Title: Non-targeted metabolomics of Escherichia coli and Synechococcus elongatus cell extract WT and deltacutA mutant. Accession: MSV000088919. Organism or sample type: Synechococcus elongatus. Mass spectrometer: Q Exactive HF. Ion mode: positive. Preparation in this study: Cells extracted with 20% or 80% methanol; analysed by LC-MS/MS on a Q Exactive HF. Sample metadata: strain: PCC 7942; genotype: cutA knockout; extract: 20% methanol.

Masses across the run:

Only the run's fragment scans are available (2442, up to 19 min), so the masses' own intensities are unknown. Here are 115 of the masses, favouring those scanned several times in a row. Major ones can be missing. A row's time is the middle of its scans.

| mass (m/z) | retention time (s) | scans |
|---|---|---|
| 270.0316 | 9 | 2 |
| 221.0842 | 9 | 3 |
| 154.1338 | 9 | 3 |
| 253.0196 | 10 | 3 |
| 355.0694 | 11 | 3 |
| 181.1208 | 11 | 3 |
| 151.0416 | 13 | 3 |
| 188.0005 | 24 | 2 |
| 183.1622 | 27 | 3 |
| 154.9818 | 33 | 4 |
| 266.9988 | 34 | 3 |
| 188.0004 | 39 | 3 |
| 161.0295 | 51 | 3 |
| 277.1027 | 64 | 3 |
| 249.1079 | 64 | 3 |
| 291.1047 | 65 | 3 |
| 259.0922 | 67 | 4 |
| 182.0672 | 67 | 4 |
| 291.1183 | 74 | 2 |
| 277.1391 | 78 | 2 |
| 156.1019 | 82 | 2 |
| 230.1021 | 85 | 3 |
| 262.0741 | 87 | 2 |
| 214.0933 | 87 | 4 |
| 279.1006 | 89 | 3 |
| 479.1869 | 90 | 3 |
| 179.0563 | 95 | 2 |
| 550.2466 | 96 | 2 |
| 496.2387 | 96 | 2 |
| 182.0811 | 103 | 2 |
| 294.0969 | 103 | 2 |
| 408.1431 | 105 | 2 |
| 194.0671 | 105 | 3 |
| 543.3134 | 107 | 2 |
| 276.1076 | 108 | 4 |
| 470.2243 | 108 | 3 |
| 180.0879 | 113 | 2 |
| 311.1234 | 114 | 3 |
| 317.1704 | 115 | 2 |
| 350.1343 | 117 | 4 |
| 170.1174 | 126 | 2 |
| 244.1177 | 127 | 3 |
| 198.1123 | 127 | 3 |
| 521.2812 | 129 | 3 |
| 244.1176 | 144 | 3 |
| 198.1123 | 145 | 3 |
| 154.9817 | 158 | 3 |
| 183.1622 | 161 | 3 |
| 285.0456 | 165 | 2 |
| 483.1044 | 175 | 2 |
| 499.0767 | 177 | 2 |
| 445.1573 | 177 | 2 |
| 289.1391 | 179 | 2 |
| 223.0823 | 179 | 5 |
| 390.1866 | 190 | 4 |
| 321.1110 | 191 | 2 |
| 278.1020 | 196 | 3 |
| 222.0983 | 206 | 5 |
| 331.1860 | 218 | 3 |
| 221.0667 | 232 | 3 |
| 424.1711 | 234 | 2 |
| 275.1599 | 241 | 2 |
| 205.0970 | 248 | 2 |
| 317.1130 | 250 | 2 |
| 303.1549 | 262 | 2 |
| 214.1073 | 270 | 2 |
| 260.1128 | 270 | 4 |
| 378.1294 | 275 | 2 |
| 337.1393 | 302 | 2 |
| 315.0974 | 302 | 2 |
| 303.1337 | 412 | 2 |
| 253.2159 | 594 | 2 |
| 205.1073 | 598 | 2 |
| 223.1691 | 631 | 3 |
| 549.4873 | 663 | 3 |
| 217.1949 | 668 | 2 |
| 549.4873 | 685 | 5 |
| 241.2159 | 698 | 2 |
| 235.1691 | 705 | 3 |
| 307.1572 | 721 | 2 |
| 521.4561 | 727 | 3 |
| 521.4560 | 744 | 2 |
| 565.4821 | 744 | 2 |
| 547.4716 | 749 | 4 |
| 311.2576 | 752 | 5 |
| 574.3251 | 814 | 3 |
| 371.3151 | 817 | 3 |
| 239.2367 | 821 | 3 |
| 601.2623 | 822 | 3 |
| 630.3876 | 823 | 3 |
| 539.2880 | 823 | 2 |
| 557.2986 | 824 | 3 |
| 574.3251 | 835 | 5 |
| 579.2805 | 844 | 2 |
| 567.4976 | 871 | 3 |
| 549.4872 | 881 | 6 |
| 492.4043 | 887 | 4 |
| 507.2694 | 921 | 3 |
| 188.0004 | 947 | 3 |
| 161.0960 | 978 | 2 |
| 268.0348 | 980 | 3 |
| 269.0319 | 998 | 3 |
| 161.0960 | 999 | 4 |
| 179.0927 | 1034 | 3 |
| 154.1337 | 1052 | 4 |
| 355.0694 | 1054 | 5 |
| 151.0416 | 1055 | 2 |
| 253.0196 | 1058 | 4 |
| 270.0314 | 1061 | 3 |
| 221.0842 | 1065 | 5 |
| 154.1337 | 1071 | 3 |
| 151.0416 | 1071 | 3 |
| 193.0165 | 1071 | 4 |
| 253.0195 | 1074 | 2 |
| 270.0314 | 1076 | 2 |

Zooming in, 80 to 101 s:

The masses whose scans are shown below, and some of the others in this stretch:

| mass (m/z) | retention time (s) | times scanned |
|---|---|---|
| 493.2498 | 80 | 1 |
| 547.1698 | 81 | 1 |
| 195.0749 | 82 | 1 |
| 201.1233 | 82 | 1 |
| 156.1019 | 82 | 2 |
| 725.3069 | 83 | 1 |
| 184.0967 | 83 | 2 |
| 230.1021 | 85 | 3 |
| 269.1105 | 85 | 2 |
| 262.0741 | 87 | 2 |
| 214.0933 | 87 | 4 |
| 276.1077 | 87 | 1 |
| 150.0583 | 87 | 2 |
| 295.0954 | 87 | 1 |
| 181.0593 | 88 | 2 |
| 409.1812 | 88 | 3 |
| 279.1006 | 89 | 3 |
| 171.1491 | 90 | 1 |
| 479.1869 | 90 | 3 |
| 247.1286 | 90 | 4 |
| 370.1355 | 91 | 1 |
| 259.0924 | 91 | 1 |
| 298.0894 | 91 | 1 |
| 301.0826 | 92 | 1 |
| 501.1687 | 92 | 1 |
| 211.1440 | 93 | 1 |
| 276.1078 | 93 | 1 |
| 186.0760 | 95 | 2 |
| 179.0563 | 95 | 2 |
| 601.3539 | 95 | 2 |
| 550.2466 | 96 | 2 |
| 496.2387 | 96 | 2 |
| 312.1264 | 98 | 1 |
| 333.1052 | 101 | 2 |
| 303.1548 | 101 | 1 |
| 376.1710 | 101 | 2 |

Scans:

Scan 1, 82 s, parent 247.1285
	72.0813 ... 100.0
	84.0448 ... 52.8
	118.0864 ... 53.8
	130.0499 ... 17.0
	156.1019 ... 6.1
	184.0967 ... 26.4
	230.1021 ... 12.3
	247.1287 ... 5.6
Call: The ion is C10H19N2O5+.
Peak assignments: 247.1287 C10H19N2O5+ precursor | 230.1021 C10H16NO5+ | 184.0967 C9H14NO3+ | 156.1019 C8H14NO2+ | 130.0499 C5H8NO3+ | 118.0864 C5H12NO2+ | 84.0448 C4H6NO+ | 72.0813 C4H10N+

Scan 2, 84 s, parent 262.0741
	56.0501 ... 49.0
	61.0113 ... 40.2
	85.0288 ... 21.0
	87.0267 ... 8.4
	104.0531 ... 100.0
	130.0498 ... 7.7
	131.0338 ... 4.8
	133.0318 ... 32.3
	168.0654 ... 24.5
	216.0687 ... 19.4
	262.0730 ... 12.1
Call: The ion is C10H16NO5S+.
Peak assignments: 262.0730 C10H16NO5S+ precursor | 216.0687 C9H14NO3S+ | 168.0654 C8H10NO3+ | 133.0318 C5H9O2S+ | 131.0338 C5H7O4+ | 130.0498 C5H8NO3+ | 104.0531 C4H10NS+ | 87.0267 C4H7S+ | 85.0288 C4H5O2+ | 61.0113 C2H5S+ | 56.0501 C3H6N+
Candidates for C10H15NO5S [M+H]+, with the chance of each: CSCCC(NC(=O)C1CCC(=O)O1)C(=O)O (in silico): 5% | CSCCC(NC(=O)C1=COCCO1)C(=O)O: 5% | CSCCC(NC(=O)CCC(=O)C=O)C(=O)O (in silico): 4% | something else: 86%

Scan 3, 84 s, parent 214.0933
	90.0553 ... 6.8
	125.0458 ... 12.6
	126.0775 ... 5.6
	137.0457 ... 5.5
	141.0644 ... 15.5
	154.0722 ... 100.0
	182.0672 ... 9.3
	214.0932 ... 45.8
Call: Ion C7H12N5O3+, likely [M+H]+ of C7H11N5O3; structure open.
Peak assignments: 214.0932 C7H12N5O3+ precursor | 182.0672 C6H8N5O2+ | 154.0722 C5H8N5O+ | 137.0457 C5H5N4O+ | 125.0458 C4H5N4O+ | 90.0553 C3H8NO2+
Candidates for C7H11N5O3 [M+H]+, with the chance of each: COC(=O)CNc1nc(N)[nH]c(=O)c1N (in silico): 18% | something else: 82%

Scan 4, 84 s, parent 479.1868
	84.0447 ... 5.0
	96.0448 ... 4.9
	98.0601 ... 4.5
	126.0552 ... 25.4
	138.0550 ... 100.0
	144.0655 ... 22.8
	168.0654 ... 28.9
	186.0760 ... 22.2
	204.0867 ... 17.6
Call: [M+H-H2O]+ of C19H32N2O13; probably (NAG)(NAM)-None, CC(=O)NC1C(OC2C(CO)OC(O)C(NC(C)=O)C2OC(C)C(=O)O)OC(CO)C(O)C1O or a near isomer. Class: Organooxygen compounds.
Peak assignments: 204.0867 C8H14NO5+ | 186.0760 C8H12NO4+ | 168.0654 C8H10NO3+ | 144.0655 C6H10NO3+ | 138.0550 C7H8NO2+ | 126.0552 C6H8NO2+ | 98.0601 C5H8NO+ | 96.0448 C5H6NO+ | 84.0447 C4H6NO+
Candidates, with the chance of each: (NAG)(NAM)-None, CC(=O)NC1C(OC2C(CO)OC(O)C(NC(C)=O)C2OC(C)C(=O)O)OC(CO)C(O)C1O as [M+H-H2O]+: 48% | (NAG)(anNAM)-None, CC(=O)NC1C(OC2C3COC(O3)C(NC(C)=O)C2OC(C)C(=O)O)OC(CO)C(O)C1O as [M+H]+: 7% | beta-MurNAc-(1->4)-GlcpNAc, CC(=O)NC1C(O)OC(CO)C(OC2OC(CO)C(O)C(OC(C)C(=O)O)C2NC(C)=O)C1O as [M+H-H2O]+: 7% | CC(=O)NC1C(OC(=O)C(C)OC2C(O)C(CO)OC(O)C2NC(C)=O)OC(CO)C(O)C1O as [M+H-H2O]+: 3% | something else: 35%

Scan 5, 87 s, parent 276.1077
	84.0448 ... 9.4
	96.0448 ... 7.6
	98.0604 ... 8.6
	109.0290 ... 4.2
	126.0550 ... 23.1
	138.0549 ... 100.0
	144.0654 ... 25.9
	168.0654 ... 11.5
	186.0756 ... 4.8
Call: The ion is C11H18NO7+.
Peak assignments: 186.0756 C8H12NO4+ | 168.0654 C8H10NO3+ | 144.0654 C6H10NO3+ | 138.0549 C7H8NO2+ | 126.0550 C6H8NO2+ | 109.0290 C6H5O2+ | 98.0604 C5H8NO+ | 96.0448 C5H6NO+ | 84.0448 C4H6NO+

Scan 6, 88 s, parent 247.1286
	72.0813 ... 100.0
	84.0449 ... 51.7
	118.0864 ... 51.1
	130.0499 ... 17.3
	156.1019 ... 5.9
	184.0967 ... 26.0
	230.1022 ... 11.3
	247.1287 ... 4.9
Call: [M+H]+ of C10H18N2O5, probably gamma-glutamylvaline, CC(C)C(NC(=O)CCC(N)C(=O)O)C(=O)O.
Peak assignments: 247.1287 C10H19N2O5+ precursor | 230.1022 C10H16NO5+ | 184.0967 C9H14NO3+ | 156.1019 C8H14NO2+ | 130.0499 C5H8NO3+ (piece *C(=O)CCC(N)C(=O)O) | 118.0864 C5H12NO2+ (piece *NC(C(=O)O)C(C)C) | 84.0449 C4H6NO+ | 72.0813 C4H10N+ valine immonium
Candidates for C10H18N2O5 [M+H]+, with the chance of each: gamma-glutamylvaline, CC(C)C(NC(=O)CCC(N)C(=O)O)C(=O)O: 71% | 2-amino-5-[[(1S)-1-carboxybutyl]amino]-5-oxopentanoic acid, CCCC(NC(=O)CCC(N)C(=O)O)C(=O)O: 4% | something else: 25%

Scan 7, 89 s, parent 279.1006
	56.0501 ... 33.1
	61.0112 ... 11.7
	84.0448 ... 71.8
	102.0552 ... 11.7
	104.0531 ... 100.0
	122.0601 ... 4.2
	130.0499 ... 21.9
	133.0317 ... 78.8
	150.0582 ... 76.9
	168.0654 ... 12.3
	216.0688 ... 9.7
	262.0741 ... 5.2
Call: gamma-Glutamylmethionine, C10H18N2O5S, [M+H]+, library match (level 2). SMILES NC(CCC(O)=NC(CCSC)C(=O)O)C(=O)O.
Peak assignments: 262.0741 C10H16NO5S+ | 216.0688 C9H14NO3S+ | 168.0654 C8H10NO3+ | 150.0582 C5H12NO2S+ | 133.0317 C5H9O2S+ (piece *C(CCSC)C(=O)O) | 130.0499 C5H8NO3+ | 122.0601 C7H8NO+ | 104.0531 C4H10NS+ | 102.0552 C4H8NO2+ (piece *CCC(N)C(=O)O) | 84.0448 C4H6NO+ | 61.0112 C2H5S+ | 56.0501 C3H6N+

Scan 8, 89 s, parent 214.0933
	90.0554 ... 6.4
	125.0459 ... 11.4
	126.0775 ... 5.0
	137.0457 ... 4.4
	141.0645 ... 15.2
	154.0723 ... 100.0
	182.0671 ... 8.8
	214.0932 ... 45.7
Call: Ion C7H12N5O3+, likely [M+H]+ of C7H11N5O3; structure open.
Peak assignments: 214.0932 C7H12N5O3+ precursor | 182.0671 C6H8N5O2+ | 154.0723 C5H8N5O+ | 137.0457 C5H5N4O+ | 125.0459 C4H5N4O+ | 90.0554 C3H8NO2+
Candidates for C7H11N5O3 [M+H]+, with the chance of each: COC(=O)CNc1nc(N)[nH]c(=O)c1N (in silico): 18% | something else: 82%

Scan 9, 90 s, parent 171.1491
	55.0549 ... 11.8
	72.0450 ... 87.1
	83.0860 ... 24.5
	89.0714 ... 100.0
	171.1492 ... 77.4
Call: Ion C9H19N2O+, likely [M+H]+ of C9H18N2O; structure open.
Peak assignments: 171.1492 C9H19N2O+ precursor | 89.0714 C3H9N2O+ | 83.0860 C6H11+ | 72.0450 C3H6NO+ | 55.0549 C4H7+
Candidates for C9H18N2O [M+H]+, with the chance of each: 3-Cyclohexyl-1,1-dimethylurea, CN(C)C(=O)NC1CCCCC1: 28% | something else: 72%

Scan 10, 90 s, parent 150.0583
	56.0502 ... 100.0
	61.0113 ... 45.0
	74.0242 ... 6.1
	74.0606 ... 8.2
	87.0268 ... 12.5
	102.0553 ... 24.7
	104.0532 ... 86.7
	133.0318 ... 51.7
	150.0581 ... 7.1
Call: Putatively Methionine (C5H11NO2S, [M+H]+): CSCCC(N)C(=O)O.
Peak assignments: 150.0581 C5H12NO2S+ precursor | 133.0318 C5H9O2S+ | 104.0532 C4H10NS+ | 102.0553 C4H8NO2+ | 87.0268 C4H7S+ | 74.0606 C3H8NO+ | 74.0242 C2H4NO2+ | 61.0113 C2H5S+ | 56.0502 C3H6N+

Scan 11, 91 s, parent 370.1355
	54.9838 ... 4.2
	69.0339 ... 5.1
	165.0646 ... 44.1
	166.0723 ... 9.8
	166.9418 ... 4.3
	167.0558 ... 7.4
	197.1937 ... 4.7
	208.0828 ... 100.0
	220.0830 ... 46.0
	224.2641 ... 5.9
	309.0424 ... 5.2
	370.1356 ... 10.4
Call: Precursor loses C6H10O5 to 208.0828. Small ions: 166.0723 C6H8N5O+, 69.0339 C4H5O+. Tentative formulas, best first: C14H20N5O7+, score 0.47.

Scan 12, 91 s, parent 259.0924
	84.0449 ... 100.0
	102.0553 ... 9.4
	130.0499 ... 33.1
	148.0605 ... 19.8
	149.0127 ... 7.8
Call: [M+H-H2O]+ of C10H16N2O7; a weak lead is Glu-glu, NC(CCC(=O)O)C(=O)NC(CCC(=O)O)C(=O)O or something close to it.
Peak assignments: 148.0605 C5H10NO4+ | 130.0499 C5H8NO3+ | 102.0553 C4H8NO2+ | 84.0449 C4H6NO+

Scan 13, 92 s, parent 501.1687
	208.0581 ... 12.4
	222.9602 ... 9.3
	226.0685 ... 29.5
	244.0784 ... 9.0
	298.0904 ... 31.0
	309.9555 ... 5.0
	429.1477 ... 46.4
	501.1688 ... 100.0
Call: [M+Na]+ of C19H30N2O12, probably (NAG)(anNAM)-None, CC(=O)NC1C(OC2C3COC(O3)C(NC(C)=O)C2OC(C)C(=O)O)OC(CO)C(O)C1O.
Peak assignments: 501.1688 C19H30N2NaO12+ precursor | 429.1477 C16H26N2NaO10+ | 298.0904 C11H17NNaO7+ | 244.0784 C8H15NNaO6+ | 226.0685 C8H13NNaO5+ | 208.0581 C8H11NNaO4+
Candidates for C19H30N2O12 [M+Na]+, with the chance of each: (NAG)(anNAM)-None, CC(=O)NC1C(OC2C3COC(O3)C(NC(C)=O)C2OC(C)C(=O)O)OC(CO)C(O)C1O: 76% | something else: 24%

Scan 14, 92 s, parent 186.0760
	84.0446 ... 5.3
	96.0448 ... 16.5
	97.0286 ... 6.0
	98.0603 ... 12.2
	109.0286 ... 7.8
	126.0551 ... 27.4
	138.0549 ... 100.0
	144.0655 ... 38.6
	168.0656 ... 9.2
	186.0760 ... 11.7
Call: The ion is C8H12NO4+.
Peak assignments: 186.0760 C8H12NO4+ precursor | 168.0656 C8H10NO3+ | 144.0655 C6H10NO3+ | 138.0549 C7H8NO2+ | 126.0551 C6H8NO2+ | 109.0286 C6H5O2+ | 98.0603 C5H8NO+ | 97.0286 C5H5O2+ | 96.0448 C5H6NO+ | 84.0446 C4H6NO+

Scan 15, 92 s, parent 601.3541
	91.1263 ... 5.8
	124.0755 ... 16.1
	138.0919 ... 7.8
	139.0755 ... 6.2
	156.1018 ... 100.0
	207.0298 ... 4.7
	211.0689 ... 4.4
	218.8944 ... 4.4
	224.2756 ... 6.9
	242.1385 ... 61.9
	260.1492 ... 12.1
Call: Small ions: 156.1018 C8H14NO2+, 139.0755 C8H11O2+, 138.0919 C8H12NO+, 124.0755 C7H10NO+. Tentative formulas, best first: C26H53N2O13+, score 0.22.

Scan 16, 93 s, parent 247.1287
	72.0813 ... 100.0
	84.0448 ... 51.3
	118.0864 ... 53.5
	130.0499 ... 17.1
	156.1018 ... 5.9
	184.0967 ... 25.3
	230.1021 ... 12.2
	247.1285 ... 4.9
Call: [M+H]+ of C10H18N2O5, probably gamma-glutamylvaline, CC(C)C(NC(=O)CCC(N)C(=O)O)C(=O)O. Class: Carboxylic acids and derivatives.
Peak assignments: 247.1285 C10H19N2O5+ precursor | 230.1021 C10H16NO5+ | 184.0967 C9H14NO3+ | 156.1018 C8H14NO2+ | 130.0499 C5H8NO3+ (piece *C(=O)CCC(N)C(=O)O) | 118.0864 C5H12NO2+ (piece *NC(C(=O)O)C(C)C) | 84.0448 C4H6NO+ | 72.0813 C4H10N+ valine immonium
Candidates for C10H18N2O5 [M+H]+, with the chance of each: gamma-glutamylvaline, CC(C)C(NC(=O)CCC(N)C(=O)O)C(=O)O: 71% | 2-amino-5-[[(1S)-1-carboxybutyl]amino]-5-oxopentanoic acid, CCCC(NC(=O)CCC(N)C(=O)O)C(=O)O: 4% | something else: 25%

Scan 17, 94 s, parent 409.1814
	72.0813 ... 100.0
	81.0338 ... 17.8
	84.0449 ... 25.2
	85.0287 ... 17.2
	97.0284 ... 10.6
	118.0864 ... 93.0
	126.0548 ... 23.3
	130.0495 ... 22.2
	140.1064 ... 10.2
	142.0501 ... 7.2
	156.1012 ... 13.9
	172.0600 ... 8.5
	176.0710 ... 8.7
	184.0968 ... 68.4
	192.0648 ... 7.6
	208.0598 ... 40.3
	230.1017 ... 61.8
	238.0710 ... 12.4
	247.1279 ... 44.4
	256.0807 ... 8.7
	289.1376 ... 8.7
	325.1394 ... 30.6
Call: Ion C16H29N2O10+, likely [M+H]+ of C16H28N2O10; structure open.
Peak assignments: 325.1394 C15H21N2O6+ | 230.1017 C10H16NO5+ | 208.0598 C10H10NO4+ | 192.0648 C10H10NO3+ | 184.0968 C9H14NO3+ | 176.0710 C10H10NO2+ | 172.0600 C7H10NO4+ | 156.1012 C8H14NO2+ | 142.0501 C6H8NO3+ | 140.1064 C8H14NO+ | 130.0495 C5H8NO3+ | 126.0548 C6H8NO2+ | 118.0864 C5H12NO2+ | 97.0284 C5H5O2+ | 85.0287 C4H5O2+ | 84.0449 C4H6NO+ | 81.0338 C5H5O+ | 72.0813 C4H10N+

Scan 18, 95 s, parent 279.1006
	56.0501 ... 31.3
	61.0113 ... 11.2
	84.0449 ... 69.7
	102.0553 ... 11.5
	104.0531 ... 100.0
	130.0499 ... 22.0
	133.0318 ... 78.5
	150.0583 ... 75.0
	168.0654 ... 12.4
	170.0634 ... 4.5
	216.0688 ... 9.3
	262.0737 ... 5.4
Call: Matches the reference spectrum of gamma-Glutamylmethionine. Formula C10H18N2O5S, ion [M+H]+, structure O=C(O)C(N)CCC(O)=NC(CCSC)C(=O)O.
Peak assignments: 262.0737 C10H16NO5S+ | 216.0688 C9H14NO3S+ | 170.0634 C8H12NOS+ | 168.0654 C8H10NO3+ | 150.0583 C5H12NO2S+ | 133.0318 C5H9O2S+ (piece *C(CCSC)C(=O)O) | 130.0499 C5H8NO3+ | 104.0531 C4H10NS+ | 102.0553 C4H8NO2+ (piece *CCC(N)C(=O)O) | 84.0449 C4H6NO+ | 61.0113 C2H5S+ | 56.0501 C3H6N+

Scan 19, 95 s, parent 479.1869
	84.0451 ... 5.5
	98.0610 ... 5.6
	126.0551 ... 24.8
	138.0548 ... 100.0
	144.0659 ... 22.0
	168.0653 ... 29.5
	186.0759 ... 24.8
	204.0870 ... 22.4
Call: Appears at about the same time as scan 13, and together they fit one molecule, C19H30N2O12, as [M+Na]+ there and [M+H]+ here. Going by this scan only: [M+H-H2O]+ of C19H32N2O13; probably (NAG)(NAM)-None, CC(=O)NC1C(OC2C(CO)OC(O)C(NC(C)=O)C2OC(C)C(=O)O)OC(CO)C(O)C1O or a near isomer.
Peak assignments: 204.0870 C8H14NO5+ | 186.0759 C8H12NO4+ | 168.0653 C8H10NO3+ | 144.0659 C6H10NO3+ | 138.0548 C7H8NO2+ | 126.0551 C6H8NO2+ | 98.0610 C5H8NO+ | 84.0451 C4H6NO+
Candidates, with the chance of each: (NAG)(NAM)-None, CC(=O)NC1C(OC2C(CO)OC(O)C(NC(C)=O)C2OC(C)C(=O)O)OC(CO)C(O)C1O as [M+H-H2O]+: 48% | (NAG)(anNAM)-None, CC(=O)NC1C(OC2C3COC(O3)C(NC(C)=O)C2OC(C)C(=O)O)OC(CO)C(O)C1O as [M+H]+: 7% | beta-MurNAc-(1->4)-GlcpNAc, CC(=O)NC1C(O)OC(CO)C(OC2OC(CO)C(O)C(OC(C)C(=O)O)C2NC(C)=O)C1O as [M+H-H2O]+: 7% | CC(=O)NC1C(OC(=O)C(C)OC2C(O)C(CO)OC(O)C2NC(C)=O)OC(CO)C(O)C1O as [M+H-H2O]+: 3% | something else: 35%

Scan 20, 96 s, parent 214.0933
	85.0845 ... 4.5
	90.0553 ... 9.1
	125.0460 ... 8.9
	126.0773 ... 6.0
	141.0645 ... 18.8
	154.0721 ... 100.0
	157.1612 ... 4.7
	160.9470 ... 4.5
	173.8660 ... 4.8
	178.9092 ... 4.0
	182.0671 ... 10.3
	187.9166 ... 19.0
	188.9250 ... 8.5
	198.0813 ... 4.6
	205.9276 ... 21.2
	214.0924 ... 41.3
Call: Ion C7H12N5O3+, likely [M+H]+ of C7H11N5O3; structure open. The call may need more than this one scan.
Peak assignments: 214.0924 C7H12N5O3+ precursor | 182.0671 C6H8N5O2+ | 154.0721 C5H8N5O+ | 125.0460 C4H5N4O+ | 90.0553 C3H8NO2+
Candidates for C7H11N5O3 [M+H]+, with the chance of each: COC(=O)CNc1nc(N)[nH]c(=O)c1N (in silico): 13% | something else: 87%

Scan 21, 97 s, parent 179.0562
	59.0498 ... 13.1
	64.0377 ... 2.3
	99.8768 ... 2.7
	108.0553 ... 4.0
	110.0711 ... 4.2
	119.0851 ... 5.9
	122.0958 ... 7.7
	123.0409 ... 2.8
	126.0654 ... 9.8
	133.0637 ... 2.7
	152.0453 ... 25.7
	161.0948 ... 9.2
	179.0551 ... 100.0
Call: Ion C7H7N4O2+, likely [M+H]+ of C7H6N4O2; structure open.

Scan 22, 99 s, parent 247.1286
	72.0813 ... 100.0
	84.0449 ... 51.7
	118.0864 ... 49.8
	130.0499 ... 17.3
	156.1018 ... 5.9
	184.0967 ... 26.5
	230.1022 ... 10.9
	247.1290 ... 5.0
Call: [M+H]+ of C10H18N2O5, probably gamma-glutamylvaline, CC(C)C(NC(=O)CCC(N)C(=O)O)C(=O)O. Class: Carboxylic acids and derivatives.
Peak assignments: 247.1290 C10H19N2O5+ precursor | 230.1022 C10H16NO5+ | 184.0967 C9H14NO3+ | 156.1018 C8H14NO2+ | 130.0499 C5H8NO3+ (piece *C(=O)CCC(N)C(=O)O) | 118.0864 C5H12NO2+ (piece *NC(C(=O)O)C(C)C) | 84.0449 C4H6NO+ | 72.0813 C4H10N+ valine immonium
Candidates for C10H18N2O5 [M+H]+, with the chance of each: gamma-glutamylvaline, CC(C)C(NC(=O)CCC(N)C(=O)O)C(=O)O: 71% | 2-amino-5-[[(1S)-1-carboxybutyl]amino]-5-oxopentanoic acid, CCCC(NC(=O)CCC(N)C(=O)O)C(=O)O: 4% | something else: 25%

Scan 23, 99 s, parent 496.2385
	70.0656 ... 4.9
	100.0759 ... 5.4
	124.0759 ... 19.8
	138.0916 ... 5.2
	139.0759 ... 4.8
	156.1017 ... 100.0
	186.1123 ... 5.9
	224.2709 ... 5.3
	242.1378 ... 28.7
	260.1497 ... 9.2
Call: Ion formula probably C21H38NO12+. Class: Organooxygen compounds.
Peak assignments: 260.1497 C12H22NO5+ | 186.1123 C9H16NO3+ | 156.1017 C8H14NO2+ | 139.0759 C8H11O2+ | 138.0916 C8H12NO+ | 124.0759 C7H10NO+ | 100.0759 C5H10NO+ | 70.0656 C4H8N+

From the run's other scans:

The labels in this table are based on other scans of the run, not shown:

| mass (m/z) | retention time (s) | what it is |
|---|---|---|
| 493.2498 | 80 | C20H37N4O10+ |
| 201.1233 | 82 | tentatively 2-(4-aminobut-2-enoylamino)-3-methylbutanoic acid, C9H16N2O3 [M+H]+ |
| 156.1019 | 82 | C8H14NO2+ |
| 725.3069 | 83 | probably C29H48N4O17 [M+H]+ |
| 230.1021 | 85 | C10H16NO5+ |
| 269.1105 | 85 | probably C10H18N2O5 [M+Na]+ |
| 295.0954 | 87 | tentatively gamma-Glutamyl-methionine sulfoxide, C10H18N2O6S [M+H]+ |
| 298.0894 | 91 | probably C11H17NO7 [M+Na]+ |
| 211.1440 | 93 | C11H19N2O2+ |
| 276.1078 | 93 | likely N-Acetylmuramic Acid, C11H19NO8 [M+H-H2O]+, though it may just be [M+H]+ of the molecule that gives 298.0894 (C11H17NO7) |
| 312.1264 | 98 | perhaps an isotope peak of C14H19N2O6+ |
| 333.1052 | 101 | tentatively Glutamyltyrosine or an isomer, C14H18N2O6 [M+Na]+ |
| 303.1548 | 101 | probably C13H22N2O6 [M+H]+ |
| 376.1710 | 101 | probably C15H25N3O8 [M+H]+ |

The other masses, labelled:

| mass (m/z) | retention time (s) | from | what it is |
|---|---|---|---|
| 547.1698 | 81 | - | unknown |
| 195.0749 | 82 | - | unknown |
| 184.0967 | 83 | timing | probably [M+H-NH3]+ of the molecule that gives 201.1233 (C9H16N2O3) |
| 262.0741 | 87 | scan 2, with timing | probably [M+H-NH3]+ of the molecule that gives 279.1006 (putatively gamma-Glutamylmethionine) |
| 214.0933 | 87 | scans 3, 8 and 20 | probably C7H11N5O3 [M+H]+ |
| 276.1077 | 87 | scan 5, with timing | probably [M+H]+ of the molecule that gives 298.0894 (C11H17NO7) |
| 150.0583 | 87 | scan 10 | putatively Methionine, C5H11NO2S [M+H]+ |
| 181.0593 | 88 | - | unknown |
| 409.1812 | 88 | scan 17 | probably C16H28N2O10 [M+H]+ |
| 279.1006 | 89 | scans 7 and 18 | putatively gamma-Glutamylmethionine, C10H18N2O5S [M+H]+ |
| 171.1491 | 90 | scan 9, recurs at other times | probably C9H18N2O [M+H]+ (perhaps background, or a peak's tail) |
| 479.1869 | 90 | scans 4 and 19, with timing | likely (NAG)(NAM)-None or an isomer, C19H32N2O13 [M+H-H2O]+, though it may just be [M+H]+ of the molecule that gives 501.1687 (likely (NAG)(anNAM)-None) |
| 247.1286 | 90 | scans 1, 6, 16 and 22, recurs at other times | likely gamma-glutamylvaline, C10H18N2O5 [M+H]+ (perhaps background, or a peak's tail) |
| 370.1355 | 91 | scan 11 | unknown |
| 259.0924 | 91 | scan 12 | tentatively Glu-glu or an isomer, C10H16N2O7 [M+H-H2O]+ |
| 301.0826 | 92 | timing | probably [M+Na]+ of the molecule that gives 279.1006 (putatively gamma-Glutamylmethionine) |
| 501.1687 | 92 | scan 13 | likely (NAG)(anNAM)-None, C19H30N2O12 [M+Na]+ |
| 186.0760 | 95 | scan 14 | C8H12NO4+ |
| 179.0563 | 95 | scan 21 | probably C7H6N4O2 [M+H]+ |
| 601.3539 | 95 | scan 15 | unknown |
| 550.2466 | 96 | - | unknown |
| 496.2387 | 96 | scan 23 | tentatively C21H38NO12+ |

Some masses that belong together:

- At 82 s, 2 masses probably come from one molecule, tentatively 2-(4-aminobut-2-enoylamino)-3-methylbutanoic acid (C9H16N2O3): 201.1233 [M+H]+ and 184.0967 [M+H-NH3]+.
- At 89 s, 3 masses probably come from one molecule, putatively gamma-Glutamylmethionine (C10H18N2O5S): 279.1006 [M+H]+, 301.0826 [M+Na]+ and 262.0741 [M+H-NH3]+.
- At 91 s, 2 masses probably come from one molecule, C11H17NO7: 298.0894 [M+Na]+ and 276.1077 [M+H]+.